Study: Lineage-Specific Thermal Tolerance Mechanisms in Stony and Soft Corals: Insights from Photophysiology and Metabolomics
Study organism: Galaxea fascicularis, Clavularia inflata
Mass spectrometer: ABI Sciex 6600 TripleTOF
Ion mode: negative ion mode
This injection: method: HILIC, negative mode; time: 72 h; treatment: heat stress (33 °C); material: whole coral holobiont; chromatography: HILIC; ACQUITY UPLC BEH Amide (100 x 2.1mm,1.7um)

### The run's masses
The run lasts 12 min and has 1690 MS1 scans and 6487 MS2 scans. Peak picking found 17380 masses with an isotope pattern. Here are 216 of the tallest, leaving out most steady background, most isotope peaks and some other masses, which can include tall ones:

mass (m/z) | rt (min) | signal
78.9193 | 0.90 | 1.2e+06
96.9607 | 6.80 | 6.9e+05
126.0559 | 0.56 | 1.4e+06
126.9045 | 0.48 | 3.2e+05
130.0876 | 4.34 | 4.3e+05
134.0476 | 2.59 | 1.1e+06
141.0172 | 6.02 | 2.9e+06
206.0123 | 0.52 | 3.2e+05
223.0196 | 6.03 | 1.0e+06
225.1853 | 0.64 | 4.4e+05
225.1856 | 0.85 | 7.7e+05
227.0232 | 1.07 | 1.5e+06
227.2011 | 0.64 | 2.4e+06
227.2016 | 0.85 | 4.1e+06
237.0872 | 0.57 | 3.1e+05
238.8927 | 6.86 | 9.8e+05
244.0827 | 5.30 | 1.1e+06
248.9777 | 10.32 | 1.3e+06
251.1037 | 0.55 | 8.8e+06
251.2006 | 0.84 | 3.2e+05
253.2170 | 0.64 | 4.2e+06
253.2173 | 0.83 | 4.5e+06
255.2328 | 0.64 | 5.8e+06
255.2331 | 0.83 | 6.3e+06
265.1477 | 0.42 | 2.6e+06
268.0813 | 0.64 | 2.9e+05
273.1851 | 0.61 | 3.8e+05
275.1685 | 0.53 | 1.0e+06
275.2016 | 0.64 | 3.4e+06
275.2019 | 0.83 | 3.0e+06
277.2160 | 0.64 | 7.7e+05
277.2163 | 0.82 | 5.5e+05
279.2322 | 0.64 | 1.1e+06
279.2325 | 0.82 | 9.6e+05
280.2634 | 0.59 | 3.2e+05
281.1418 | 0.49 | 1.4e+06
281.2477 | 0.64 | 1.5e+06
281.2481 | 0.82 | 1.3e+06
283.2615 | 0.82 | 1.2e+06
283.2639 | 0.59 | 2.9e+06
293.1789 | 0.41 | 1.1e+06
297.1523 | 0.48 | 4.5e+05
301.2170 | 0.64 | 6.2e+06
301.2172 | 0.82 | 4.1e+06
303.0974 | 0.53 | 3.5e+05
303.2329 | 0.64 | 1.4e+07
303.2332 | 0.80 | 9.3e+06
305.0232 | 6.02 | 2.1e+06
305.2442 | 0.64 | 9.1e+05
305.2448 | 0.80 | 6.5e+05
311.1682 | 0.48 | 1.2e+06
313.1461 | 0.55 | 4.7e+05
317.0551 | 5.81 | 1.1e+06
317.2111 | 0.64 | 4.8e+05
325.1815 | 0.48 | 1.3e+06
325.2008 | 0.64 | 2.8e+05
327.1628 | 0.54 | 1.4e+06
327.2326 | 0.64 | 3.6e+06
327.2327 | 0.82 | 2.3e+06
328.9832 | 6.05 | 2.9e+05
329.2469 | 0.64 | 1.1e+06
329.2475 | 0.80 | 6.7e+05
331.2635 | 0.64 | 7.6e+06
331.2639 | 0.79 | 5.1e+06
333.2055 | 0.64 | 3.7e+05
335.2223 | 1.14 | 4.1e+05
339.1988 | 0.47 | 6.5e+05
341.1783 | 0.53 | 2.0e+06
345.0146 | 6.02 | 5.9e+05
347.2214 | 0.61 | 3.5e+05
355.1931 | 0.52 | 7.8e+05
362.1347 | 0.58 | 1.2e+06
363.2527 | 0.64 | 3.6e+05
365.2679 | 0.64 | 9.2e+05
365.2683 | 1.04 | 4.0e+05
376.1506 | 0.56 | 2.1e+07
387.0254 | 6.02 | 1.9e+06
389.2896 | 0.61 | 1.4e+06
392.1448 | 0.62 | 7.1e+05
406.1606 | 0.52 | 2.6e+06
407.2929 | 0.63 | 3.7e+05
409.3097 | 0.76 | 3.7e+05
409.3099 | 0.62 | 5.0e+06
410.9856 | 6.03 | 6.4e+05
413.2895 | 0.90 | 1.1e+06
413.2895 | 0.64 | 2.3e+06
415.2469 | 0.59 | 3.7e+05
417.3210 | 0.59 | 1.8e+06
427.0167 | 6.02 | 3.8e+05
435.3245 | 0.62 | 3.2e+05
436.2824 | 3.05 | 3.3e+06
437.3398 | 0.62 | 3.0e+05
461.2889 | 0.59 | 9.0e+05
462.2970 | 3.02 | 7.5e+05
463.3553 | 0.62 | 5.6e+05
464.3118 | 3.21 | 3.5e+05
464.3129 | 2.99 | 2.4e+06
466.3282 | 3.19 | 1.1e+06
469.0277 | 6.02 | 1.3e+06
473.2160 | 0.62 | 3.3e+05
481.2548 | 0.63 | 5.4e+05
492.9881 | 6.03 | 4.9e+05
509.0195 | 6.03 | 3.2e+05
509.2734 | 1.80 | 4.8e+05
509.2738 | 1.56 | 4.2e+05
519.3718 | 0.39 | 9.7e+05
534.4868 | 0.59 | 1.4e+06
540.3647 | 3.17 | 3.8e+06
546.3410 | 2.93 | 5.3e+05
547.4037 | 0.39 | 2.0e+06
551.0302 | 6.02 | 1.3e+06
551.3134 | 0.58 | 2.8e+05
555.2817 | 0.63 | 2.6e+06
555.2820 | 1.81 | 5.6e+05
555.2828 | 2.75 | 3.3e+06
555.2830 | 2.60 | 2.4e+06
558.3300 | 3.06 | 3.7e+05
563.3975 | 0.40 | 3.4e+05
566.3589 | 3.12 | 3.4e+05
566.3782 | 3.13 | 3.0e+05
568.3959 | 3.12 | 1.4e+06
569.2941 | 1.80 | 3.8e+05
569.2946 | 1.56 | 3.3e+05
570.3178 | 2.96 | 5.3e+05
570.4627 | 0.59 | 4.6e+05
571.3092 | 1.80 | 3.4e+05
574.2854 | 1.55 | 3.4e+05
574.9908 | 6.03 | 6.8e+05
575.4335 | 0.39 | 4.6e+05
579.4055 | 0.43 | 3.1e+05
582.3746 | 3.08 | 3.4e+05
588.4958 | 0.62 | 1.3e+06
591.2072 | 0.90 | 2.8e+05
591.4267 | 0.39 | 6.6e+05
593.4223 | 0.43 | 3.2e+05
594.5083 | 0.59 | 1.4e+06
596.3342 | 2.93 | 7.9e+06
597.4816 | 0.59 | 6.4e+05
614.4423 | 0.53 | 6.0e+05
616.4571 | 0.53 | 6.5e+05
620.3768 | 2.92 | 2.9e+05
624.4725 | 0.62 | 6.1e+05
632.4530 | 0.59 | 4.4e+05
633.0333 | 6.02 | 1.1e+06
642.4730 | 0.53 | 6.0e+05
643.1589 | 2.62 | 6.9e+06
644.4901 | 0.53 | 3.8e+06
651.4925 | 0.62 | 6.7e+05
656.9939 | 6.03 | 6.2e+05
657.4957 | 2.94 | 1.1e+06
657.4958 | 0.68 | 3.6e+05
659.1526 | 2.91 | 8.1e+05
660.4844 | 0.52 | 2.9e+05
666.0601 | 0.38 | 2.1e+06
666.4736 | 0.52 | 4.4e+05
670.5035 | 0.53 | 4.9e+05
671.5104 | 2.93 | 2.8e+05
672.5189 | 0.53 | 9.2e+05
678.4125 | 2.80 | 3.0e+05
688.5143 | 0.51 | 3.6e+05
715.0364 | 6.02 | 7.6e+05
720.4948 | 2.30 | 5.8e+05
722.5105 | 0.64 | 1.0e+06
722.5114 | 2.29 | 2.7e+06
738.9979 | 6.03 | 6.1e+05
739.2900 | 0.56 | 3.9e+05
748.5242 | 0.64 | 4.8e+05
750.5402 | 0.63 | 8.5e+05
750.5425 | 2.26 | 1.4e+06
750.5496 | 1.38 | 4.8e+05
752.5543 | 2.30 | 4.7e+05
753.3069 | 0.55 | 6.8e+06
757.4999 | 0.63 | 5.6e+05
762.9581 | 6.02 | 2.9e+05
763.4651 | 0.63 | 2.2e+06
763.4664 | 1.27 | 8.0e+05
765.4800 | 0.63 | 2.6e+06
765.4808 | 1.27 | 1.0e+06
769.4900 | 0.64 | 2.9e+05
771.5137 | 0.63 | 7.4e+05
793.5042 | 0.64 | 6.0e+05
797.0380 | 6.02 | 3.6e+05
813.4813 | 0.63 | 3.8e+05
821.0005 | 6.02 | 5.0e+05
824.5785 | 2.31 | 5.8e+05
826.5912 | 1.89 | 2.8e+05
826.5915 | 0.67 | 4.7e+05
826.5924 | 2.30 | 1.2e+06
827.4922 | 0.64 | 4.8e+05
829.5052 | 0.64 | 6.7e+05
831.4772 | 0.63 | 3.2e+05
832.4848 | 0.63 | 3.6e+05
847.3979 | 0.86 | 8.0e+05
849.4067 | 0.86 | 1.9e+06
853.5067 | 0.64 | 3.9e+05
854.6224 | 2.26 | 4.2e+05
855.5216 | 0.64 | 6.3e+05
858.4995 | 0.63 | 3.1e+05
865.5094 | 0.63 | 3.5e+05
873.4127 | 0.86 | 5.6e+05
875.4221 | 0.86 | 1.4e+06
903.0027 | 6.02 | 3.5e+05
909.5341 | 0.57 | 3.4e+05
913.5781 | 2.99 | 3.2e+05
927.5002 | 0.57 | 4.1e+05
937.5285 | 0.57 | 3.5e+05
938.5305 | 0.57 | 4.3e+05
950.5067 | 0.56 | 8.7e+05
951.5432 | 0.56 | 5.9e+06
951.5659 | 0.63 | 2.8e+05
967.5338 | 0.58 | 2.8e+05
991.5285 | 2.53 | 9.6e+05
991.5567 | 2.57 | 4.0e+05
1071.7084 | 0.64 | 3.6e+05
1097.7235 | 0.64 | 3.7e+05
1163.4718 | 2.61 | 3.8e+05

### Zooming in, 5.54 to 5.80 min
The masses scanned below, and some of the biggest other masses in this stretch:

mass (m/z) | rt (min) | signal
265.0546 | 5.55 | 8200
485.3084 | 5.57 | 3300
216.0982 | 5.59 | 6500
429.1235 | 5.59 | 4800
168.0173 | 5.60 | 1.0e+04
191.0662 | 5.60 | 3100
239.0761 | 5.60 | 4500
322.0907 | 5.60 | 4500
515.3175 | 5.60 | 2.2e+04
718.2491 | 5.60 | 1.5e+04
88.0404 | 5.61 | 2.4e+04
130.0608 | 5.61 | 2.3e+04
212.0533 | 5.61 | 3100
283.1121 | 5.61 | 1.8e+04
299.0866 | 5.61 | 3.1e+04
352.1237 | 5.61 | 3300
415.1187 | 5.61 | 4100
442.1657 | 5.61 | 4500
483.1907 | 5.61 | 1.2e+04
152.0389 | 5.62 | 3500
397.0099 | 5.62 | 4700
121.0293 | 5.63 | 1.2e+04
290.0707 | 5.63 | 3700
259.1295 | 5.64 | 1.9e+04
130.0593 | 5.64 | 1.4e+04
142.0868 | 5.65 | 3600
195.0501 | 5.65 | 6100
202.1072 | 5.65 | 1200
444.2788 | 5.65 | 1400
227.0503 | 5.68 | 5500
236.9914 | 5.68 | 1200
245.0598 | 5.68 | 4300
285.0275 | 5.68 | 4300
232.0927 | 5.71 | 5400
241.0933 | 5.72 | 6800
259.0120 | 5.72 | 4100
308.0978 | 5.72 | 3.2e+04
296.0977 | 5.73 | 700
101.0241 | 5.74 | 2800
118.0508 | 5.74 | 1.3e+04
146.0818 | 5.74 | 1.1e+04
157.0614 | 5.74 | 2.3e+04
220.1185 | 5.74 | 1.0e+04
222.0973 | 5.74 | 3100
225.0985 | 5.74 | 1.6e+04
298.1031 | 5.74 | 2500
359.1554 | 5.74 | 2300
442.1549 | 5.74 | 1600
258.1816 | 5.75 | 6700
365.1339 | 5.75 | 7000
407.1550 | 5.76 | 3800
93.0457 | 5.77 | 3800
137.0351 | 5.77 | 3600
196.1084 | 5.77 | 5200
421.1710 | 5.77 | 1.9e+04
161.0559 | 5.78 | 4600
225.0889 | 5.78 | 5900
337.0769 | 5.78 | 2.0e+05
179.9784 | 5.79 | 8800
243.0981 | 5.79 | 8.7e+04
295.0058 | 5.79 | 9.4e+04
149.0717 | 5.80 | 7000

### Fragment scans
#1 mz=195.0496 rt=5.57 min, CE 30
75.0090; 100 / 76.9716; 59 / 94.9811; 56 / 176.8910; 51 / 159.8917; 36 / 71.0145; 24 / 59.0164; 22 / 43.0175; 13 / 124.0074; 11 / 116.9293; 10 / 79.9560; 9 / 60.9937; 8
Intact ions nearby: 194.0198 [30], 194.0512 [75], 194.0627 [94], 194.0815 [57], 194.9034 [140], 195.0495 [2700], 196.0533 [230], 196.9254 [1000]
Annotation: Best ion formula, uncertain: C6H11O7-. Some main peaks are unassigned, so the spectrum may be mixed.

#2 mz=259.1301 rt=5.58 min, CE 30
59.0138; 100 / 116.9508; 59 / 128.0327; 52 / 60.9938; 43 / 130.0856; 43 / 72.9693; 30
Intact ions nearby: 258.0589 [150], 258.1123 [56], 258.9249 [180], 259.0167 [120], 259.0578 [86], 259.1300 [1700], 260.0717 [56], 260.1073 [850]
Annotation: Ion C11H19N2O5-, likely [M-H]- of C11H20N2O5; structure open. A better scan would help confirm this.
Chance of each structure for C11H20N2O5 [M-H]-: 20% Glu-Leu, CC(C)CC(NC(=O)C(N)CCC(=O)O)C(=O)O | 10% glutamylisoleucine, CCC(C)C(NC(=O)C(N)CCC(=O)O)C(=O)O | 70% other
Annotated peaks: 59.0138 = C2H3O2- | 60.9938 = CHO3- (C10H18N2O2 lost) | 130.0856 = C6H12NO2- (C5H7NO3 lost)

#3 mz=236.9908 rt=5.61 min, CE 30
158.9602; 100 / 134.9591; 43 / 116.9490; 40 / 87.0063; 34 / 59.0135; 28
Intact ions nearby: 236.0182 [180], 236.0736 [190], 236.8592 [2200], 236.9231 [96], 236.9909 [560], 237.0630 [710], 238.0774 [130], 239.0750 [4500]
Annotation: Reads as inorganic or metal-containing ion. A better scan would help confirm this. The spectrum may be mixed.

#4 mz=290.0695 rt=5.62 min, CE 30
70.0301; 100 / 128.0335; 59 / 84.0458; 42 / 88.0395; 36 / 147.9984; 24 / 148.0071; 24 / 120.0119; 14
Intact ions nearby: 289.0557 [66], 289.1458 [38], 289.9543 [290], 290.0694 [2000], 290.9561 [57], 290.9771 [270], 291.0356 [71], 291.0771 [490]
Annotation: Tentative formulas, best first: C11H16NO6S- 0.67. The first would be C11H17NO6S as [M-H]-. If C11H16NO6S-: fragments: 148.0071 C4H6NO3S-, 128.0335 C5H6NO3-, 120.0119 C3H6NO2S-, 88.0395 C3H6NO2-, 84.0458 C4H6NO-, 70.0301 C3H4NO-.

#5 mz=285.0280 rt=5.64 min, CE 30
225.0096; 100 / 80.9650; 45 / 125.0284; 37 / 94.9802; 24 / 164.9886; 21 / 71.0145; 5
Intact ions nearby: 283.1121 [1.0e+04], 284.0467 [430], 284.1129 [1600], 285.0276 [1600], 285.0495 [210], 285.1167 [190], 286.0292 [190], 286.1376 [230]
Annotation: Mass differences fit C2H4O2 to 225.0096. Tentative formulas, best first: C9H9N4O5S- 0.61. The first would be C9H10N4O5S as [M-H]-. If C9H9N4O5S-: assigned ions: 225.0096 C7H5N4O3S-, 94.9802 CH3O3S-, 80.9650 HO3S-, 71.0145 C3H3O2-.

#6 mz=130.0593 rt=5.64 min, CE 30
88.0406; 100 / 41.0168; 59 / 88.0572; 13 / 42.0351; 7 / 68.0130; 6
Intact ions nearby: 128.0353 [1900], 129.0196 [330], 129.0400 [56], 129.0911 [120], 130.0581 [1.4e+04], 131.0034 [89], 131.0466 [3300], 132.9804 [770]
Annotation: Low-mass fragments fit 68.0130 C3H2NO-.

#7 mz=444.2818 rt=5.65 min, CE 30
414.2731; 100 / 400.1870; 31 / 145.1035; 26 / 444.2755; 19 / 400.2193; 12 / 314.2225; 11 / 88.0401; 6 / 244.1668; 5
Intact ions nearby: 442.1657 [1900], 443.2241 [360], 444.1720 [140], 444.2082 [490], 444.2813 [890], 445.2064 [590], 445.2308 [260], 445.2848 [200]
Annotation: Best ion formula, uncertain: C20H38N5O6-. A better scan would help confirm this.
Annotated peaks: 88.0401 = C3H6NO2- | 145.1035 = C11H13- | 244.1668 = C11H22N3O3- | 400.2193 = C17H30N5O6- (C3H8 lost) | 414.2731 = C19H36N5O5- (CH2O lost)

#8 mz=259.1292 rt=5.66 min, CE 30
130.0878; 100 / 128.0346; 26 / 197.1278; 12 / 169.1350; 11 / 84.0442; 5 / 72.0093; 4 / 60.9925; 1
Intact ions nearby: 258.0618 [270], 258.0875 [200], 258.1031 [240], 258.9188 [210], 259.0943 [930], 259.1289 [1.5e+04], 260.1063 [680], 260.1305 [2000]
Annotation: The ion is C11H19N2O5-. A better scan would help confirm this.
Annotated peaks: 72.0093 = C2H2NO2- (C9H17NO3 lost) | 84.0442 = C4H6NO- (C7H13NO4 lost) | 128.0346 = C5H6NO3- (C6H13NO2 lost) | 130.0878 = C6H12NO2- (C5H7NO3 lost) | 169.1350 = C9H17N2O- (C2H2O4 lost) | 197.1278 = C10H17N2O2- (CH2O3 lost)

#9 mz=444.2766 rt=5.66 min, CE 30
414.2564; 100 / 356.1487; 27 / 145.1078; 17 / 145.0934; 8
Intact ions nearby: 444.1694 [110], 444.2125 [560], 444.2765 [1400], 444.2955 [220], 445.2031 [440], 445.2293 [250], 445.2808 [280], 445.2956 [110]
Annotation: Best ion formula, uncertain: C20H38N5O6-. A better scan would help confirm this.

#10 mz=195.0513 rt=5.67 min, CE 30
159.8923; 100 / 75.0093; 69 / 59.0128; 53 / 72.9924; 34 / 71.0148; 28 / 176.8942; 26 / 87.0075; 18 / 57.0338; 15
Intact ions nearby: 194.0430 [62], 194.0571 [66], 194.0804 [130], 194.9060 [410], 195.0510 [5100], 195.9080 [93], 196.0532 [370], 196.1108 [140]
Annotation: Best ion formula, uncertain: C6H11O7-.
Annotated peaks: 57.0338 = C3H5O- (C3H6O6 lost) | 59.0128 = C2H3O2- (C4H8O5 lost) | 71.0148 = C3H3O2- (C3H8O5 lost) | 72.9924 = C2HO3- (C4H10O4 lost) | 75.0093 = C2H3O3- (C4H8O4 lost) | 87.0075 = C3H3O3- (C3H8O4 lost)

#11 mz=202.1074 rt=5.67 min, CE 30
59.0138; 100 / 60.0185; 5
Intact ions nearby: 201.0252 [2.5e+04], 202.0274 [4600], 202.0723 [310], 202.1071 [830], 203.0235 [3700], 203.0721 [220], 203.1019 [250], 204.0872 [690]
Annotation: [M-H]- of C9H17NO4, probably Acetylcarnitine, CC(=O)OC(CC(=O)O)C[N+](C)(C)C. The spectrum may be mixed.
Chance of each structure for C9H18NO4 [M-H]-: 79% Acetylcarnitine, CC(=O)OC(CC(=O)O)C[N+](C)(C)C | 21% other
Annotated peaks: 59.0138 = C2H3O2- acetate or sugar cross-ring ion

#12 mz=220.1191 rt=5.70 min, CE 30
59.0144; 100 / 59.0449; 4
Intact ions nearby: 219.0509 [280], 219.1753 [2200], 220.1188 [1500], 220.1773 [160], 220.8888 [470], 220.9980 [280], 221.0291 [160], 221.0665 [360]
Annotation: Best ion formula, uncertain: C9H18NO5-.
Annotated peaks: 59.0144 = C2H3O2- (C7H15NO3 lost)

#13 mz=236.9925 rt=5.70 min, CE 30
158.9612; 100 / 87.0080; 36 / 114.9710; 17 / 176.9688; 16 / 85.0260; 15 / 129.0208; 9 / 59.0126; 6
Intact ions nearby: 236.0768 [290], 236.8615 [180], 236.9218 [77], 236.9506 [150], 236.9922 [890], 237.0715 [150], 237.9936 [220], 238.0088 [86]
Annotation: Reads as inorganic or metal-containing ion.

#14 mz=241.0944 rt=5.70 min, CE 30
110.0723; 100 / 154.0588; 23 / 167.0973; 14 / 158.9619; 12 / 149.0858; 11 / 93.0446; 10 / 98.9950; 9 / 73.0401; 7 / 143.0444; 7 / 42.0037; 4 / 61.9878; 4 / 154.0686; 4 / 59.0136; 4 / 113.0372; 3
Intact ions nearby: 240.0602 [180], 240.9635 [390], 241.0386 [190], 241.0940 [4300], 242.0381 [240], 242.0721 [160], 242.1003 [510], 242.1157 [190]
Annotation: Ion C9H13N4O4-, likely [M-H]- of C9H14N4O4; structure open. Likely class: Carboxylic acids and derivatives.
Chance of each structure for C9H14N4O4 [M-H]-: 13% Nt-Histidinylalanine, NC(Cc1cn(CC(N)C(=O)O)cn1)C(=O)O | 6% Np-Histidinylalanine, NC(Cc1cncn1CC(N)C(=O)O)C(=O)O | 5% Ser-His, NC(CO)C(=O)NC(Cc1cnc[nH]1)C(=O)O | 76% other
Annotated peaks: 73.0401 = C2H5N2O- (C7H8N2O3 lost) | 93.0446 = C5H5N2- (C4H8N2O4 lost) | 110.0723 = C5H8N3- (C4H5NO4 lost) | 143.0444 = C5H7N2O3- (C4H6N2O lost)

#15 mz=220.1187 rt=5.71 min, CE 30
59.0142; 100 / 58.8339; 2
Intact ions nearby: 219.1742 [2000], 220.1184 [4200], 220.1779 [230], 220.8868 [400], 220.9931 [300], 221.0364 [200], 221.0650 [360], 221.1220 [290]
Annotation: Ion C9H18NO5-, likely [M-H]- of C9H19NO5; structure open. A better scan would help confirm this.
Annotated peaks: 59.0142 = C2H3O2- (C7H15NO3 lost)

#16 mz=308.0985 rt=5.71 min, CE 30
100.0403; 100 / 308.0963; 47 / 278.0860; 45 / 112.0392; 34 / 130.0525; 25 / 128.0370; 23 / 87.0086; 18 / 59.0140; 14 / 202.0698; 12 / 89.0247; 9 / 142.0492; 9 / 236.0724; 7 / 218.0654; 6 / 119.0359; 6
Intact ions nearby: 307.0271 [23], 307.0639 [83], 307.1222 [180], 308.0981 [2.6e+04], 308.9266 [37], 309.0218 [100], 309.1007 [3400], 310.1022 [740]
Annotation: Ion C11H18NO9-, likely [M-H]- of C11H19NO9; structure open.
Chance of each structure for C11H19NO9 [M-H]-: 15% CC(=O)NC1C(OC(CO)C(=O)O)OC(CO)C(O)C1O (in silico) | 4% CC(=O)N(C(CO)C(=O)O)C1OC(CO)C(O)C(O)C1O | 81% other
Annotated peaks: 59.0140 = C2H3O2- | 87.0086 = C3H3O3- | 89.0247 = C3H5O3- | 100.0403 = C4H6NO2- | 112.0392 = C5H6NO2- (C6H12O7 lost) | 119.0359 = C4H7O4- (C7H11NO5 lost) | 130.0525 = C5H8NO3- (C6H10O6 lost) | 142.0492 = C6H8NO3- (C5H10O6 lost) | 202.0698 = C8H12NO5- (C3H6O4 lost) | 218.0654 = C8H12NO6- (C3H6O3 lost) | 278.0860 = C10H16NO8- (CH2O lost) | 308.0963 = C11H18NO9- (precursor)

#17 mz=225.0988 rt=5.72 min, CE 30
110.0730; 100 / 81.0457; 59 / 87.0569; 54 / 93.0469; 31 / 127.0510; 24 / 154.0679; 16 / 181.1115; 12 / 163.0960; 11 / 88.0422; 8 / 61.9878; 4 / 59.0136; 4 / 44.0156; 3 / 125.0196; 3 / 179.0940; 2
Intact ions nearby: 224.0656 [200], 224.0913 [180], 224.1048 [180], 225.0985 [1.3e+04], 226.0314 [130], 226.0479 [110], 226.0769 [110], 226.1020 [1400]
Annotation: Ion C9H13N4O3-, likely [M-H]- of C9H14N4O3; structure open.
Chance of each structure for C9H14N4O3 [M-H]-: 42% Alanylhistidine, CC(N)C(=O)NC(Cc1cnc[nH]1)C(=O)O | 34% Carnosine, NCCC(=O)NC(Cc1cnc[nH]1)C(=O)O | 24% other
Annotated peaks: 81.0457 = C4H5N2- (C5H8N2O3 lost) | 87.0569 = C3H7N2O- (C6H6N2O2 lost) | 93.0469 = C5H5N2- (C4H8N2O3 lost) | 110.0730 = C5H8N3- (C4H5NO3 lost) | 127.0510 = C5H7N2O2- (C4H6N2O lost)

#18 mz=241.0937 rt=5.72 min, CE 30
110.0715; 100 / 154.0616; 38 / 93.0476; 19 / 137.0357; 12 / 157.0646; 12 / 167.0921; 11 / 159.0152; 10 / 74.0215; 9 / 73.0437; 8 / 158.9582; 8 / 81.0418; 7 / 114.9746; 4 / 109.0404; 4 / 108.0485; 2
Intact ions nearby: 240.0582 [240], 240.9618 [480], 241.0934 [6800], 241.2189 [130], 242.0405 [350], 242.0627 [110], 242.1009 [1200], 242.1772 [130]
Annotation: Ion C9H13N4O4-, likely [M-H]- of C9H14N4O4; structure open.
Chance of each structure for C9H14N4O4 [M-H]-: 13% Nt-Histidinylalanine, NC(Cc1cn(CC(N)C(=O)O)cn1)C(=O)O | 6% Np-Histidinylalanine, NC(Cc1cncn1CC(N)C(=O)O)C(=O)O | 5% Ser-His, NC(CO)C(=O)NC(Cc1cnc[nH]1)C(=O)O | 76% other
Annotated peaks: 93.0476 = C5H5N2- (C4H8N2O4 lost) | 109.0404 = C5H5N2O- (C4H8N2O3 lost) | 110.0715 = C5H8N3- (C4H5NO4 lost) | 137.0357 = C6H5N2O2- (C3H8N2O2 lost) | 154.0616 = C6H8N3O2- (C3H5NO2 lost) | 167.0921 = C7H11N4O- (C2H2O3 lost)

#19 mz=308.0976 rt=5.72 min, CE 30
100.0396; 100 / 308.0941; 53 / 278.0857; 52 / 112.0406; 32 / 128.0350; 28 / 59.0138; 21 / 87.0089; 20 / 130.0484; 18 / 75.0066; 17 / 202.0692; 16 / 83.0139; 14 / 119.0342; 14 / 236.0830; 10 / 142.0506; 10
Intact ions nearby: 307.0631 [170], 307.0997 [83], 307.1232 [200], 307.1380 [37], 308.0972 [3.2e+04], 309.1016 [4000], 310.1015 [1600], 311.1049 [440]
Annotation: Mass differences fit CH2O to 278.0857, C6H12O6 to 128.0350. Low-mass fragments fit 87.0089 C3H3O3-, 59.0138 C2H3O2-.

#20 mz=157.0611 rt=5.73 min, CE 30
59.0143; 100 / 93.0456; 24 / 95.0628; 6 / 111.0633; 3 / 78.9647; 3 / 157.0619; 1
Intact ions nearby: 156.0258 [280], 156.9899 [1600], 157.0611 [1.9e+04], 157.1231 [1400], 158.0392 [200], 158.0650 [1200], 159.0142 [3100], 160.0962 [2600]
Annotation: The ion is C6H9N2O3-.
Chance of each structure for C6H10N2O3 [M-H]-: 26% 5-hydroxyectoine, CC1=NC(C(=O)O)C(O)CN1 | 9% 5-hydroxyiminopiperidine-2-carboxylic acid, O=C(O)C1CCC(=NO)CN1 | 6% 2-(3-oxopiperazin-2-yl)acetic acid, O=C(O)CC1NCCNC1=O | 59% other
Annotated peaks: 59.0143 = C2H3O2- (C4H6N2O lost) | 93.0456 = C5H5N2- (CH2O2 + H2O lost) | 95.0628 = C5H7N2- (CH2O3 lost) | 157.0619 = C6H9N2O3- (precursor)

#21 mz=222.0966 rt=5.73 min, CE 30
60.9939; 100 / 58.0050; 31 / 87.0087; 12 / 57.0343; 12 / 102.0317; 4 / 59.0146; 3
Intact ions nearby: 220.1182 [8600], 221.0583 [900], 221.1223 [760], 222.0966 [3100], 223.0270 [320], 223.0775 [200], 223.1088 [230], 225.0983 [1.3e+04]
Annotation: Best ion formula, uncertain: C8H16NO6-. This ion alone may not settle the call.
Annotated peaks: 57.0343 = C3H5O- (C5H11NO5 lost) | 60.9939 = CHO3- (C7H15NO3 lost) | 87.0087 = C3H3O3- (C5H13NO3 lost)

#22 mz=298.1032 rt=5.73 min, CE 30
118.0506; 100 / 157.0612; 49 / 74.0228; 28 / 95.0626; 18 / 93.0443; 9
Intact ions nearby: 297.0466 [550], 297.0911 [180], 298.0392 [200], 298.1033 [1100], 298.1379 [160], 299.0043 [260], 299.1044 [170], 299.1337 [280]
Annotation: Tentative formulas, best first: C12H16N3O6- 0.77. The first would be C12H17N3O6 as [M-H]-. If C12H16N3O6-: assigned product ions: 157.0612 C6H9N2O3-, 118.0506 C4H8NO3-, 95.0626 C5H7N2-, 93.0443 C5H5N2-, 74.0228 C2H4NO2-.

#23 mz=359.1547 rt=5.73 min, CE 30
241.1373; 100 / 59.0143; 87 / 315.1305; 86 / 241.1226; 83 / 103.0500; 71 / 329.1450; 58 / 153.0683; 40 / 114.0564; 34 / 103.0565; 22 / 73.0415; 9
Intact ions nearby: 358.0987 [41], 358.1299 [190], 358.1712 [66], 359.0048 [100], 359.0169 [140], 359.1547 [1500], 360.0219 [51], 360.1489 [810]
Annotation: Mass differences fit CH2O to 329.1450. Low-mass fragments fit 114.0564 C5H8NO2-, 73.0415 C2H5N2O-, 59.0143 C2H3O2-. Tentative formulas, best first: C18H23N4O2S- 0.22.

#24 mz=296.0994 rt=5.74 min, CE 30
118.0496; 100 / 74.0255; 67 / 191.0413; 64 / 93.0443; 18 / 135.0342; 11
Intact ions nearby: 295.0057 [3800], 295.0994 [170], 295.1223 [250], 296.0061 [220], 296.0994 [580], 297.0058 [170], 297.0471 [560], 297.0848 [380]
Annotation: Low-mass fragments fit 118.0496 C4H8NO3-, 74.0255 C2H4NO2-. Possible markers: 74.0255 (glycinate).

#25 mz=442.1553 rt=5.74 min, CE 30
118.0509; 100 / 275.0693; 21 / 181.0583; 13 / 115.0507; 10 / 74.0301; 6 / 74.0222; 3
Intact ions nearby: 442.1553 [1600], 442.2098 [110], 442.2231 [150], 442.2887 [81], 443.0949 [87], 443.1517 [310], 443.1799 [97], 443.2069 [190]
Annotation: Best ion formula, uncertain: C16H28NO13-. A better scan would help confirm this.
Chance of each structure for C16H29NO13 [M-H]-: 25% CC(O)C(N)C(=O)OCC1OC(OC2(CO)OC(CO)C(O)C2O)C(O)C(O)C1O | 3% CC(O)C(N)C(=O)OC1C(OC2(CO)OC(CO)C(O)C2O)OC(CO)C(O)C1O | 72% other
Annotated peaks: 118.0509 = C4H8NO3-

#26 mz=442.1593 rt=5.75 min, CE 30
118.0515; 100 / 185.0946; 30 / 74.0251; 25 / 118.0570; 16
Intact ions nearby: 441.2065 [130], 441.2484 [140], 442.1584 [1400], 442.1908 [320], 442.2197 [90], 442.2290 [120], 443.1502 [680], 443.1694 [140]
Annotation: Best ion formula, uncertain: C16H28NO13-. A better scan would help confirm this.
Chance of each structure for C16H29NO13 [M-H]-: 25% CC(O)C(N)C(=O)OCC1OC(OC2(CO)OC(CO)C(O)C2O)C(O)C(O)C1O | 3% CC(O)C(N)C(=O)OC1C(OC2(CO)OC(CO)C(O)C2O)OC(CO)C(O)C1O | 72% other
Annotated peaks: 74.0251 = C2H4NO2- | 118.0515 = C4H8NO3-

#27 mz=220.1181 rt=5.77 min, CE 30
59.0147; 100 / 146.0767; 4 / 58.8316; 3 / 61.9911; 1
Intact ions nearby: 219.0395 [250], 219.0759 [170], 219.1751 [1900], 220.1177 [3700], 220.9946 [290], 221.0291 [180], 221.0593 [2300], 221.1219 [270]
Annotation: Ion C9H18NO5-, likely [M-H]- of C9H19NO5; structure open. A better scan would help confirm this.
Annotated peaks: 59.0147 = C2H3O2- (C7H15NO3 lost)

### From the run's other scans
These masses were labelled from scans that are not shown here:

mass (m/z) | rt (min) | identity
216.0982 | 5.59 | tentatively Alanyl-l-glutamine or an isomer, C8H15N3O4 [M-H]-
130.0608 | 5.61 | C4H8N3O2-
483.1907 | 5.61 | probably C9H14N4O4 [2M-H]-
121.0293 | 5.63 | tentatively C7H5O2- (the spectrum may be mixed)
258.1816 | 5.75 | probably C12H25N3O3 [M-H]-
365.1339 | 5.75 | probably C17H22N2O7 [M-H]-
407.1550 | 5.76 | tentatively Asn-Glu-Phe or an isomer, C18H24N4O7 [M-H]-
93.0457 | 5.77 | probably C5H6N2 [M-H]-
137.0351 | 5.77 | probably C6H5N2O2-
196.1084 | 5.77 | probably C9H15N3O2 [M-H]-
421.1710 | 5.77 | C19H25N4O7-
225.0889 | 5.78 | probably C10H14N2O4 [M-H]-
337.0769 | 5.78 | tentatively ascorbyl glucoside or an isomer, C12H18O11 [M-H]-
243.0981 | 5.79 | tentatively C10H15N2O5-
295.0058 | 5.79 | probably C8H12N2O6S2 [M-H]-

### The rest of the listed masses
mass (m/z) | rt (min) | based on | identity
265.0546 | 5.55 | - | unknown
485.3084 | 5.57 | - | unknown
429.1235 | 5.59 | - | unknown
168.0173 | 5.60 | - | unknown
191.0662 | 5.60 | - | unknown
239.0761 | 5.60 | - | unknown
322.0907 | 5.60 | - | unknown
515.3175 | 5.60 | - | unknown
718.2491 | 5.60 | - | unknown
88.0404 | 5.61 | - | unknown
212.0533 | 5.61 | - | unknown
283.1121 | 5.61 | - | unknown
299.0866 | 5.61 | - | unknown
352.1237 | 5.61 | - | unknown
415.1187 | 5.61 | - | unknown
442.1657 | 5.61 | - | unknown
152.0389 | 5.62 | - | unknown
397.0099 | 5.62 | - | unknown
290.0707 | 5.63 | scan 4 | unknown
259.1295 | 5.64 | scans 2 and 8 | probably C11H20N2O5 [M-H]-
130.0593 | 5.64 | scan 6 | unknown
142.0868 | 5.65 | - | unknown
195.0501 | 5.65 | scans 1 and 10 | tentatively C6H11O7- (the spectrum may be mixed)
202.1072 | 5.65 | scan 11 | likely Acetylcarnitine, C9H17NO4 [M-H]- (the spectrum may be mixed)
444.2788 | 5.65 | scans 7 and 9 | tentatively C20H38N5O6-
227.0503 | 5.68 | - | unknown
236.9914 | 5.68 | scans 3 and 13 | probably an inorganic or metal-containing ion
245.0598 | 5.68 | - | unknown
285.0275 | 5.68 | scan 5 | unknown
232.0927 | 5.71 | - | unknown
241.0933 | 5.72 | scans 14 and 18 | probably C9H14N4O4 [M-H]-
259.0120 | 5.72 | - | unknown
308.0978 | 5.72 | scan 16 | probably C11H19NO9 [M-H]-
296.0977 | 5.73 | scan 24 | unknown
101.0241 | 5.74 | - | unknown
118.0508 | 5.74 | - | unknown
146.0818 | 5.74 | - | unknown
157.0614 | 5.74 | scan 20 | C6H9N2O3-
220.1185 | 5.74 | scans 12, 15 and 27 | probably C9H19NO5 [M-H]-
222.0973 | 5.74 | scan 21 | tentatively C8H16NO6-
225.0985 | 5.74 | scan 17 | probably C9H14N4O3 [M-H]-
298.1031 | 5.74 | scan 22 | unknown
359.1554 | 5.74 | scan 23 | unknown
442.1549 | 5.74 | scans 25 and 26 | tentatively C16H28NO13-
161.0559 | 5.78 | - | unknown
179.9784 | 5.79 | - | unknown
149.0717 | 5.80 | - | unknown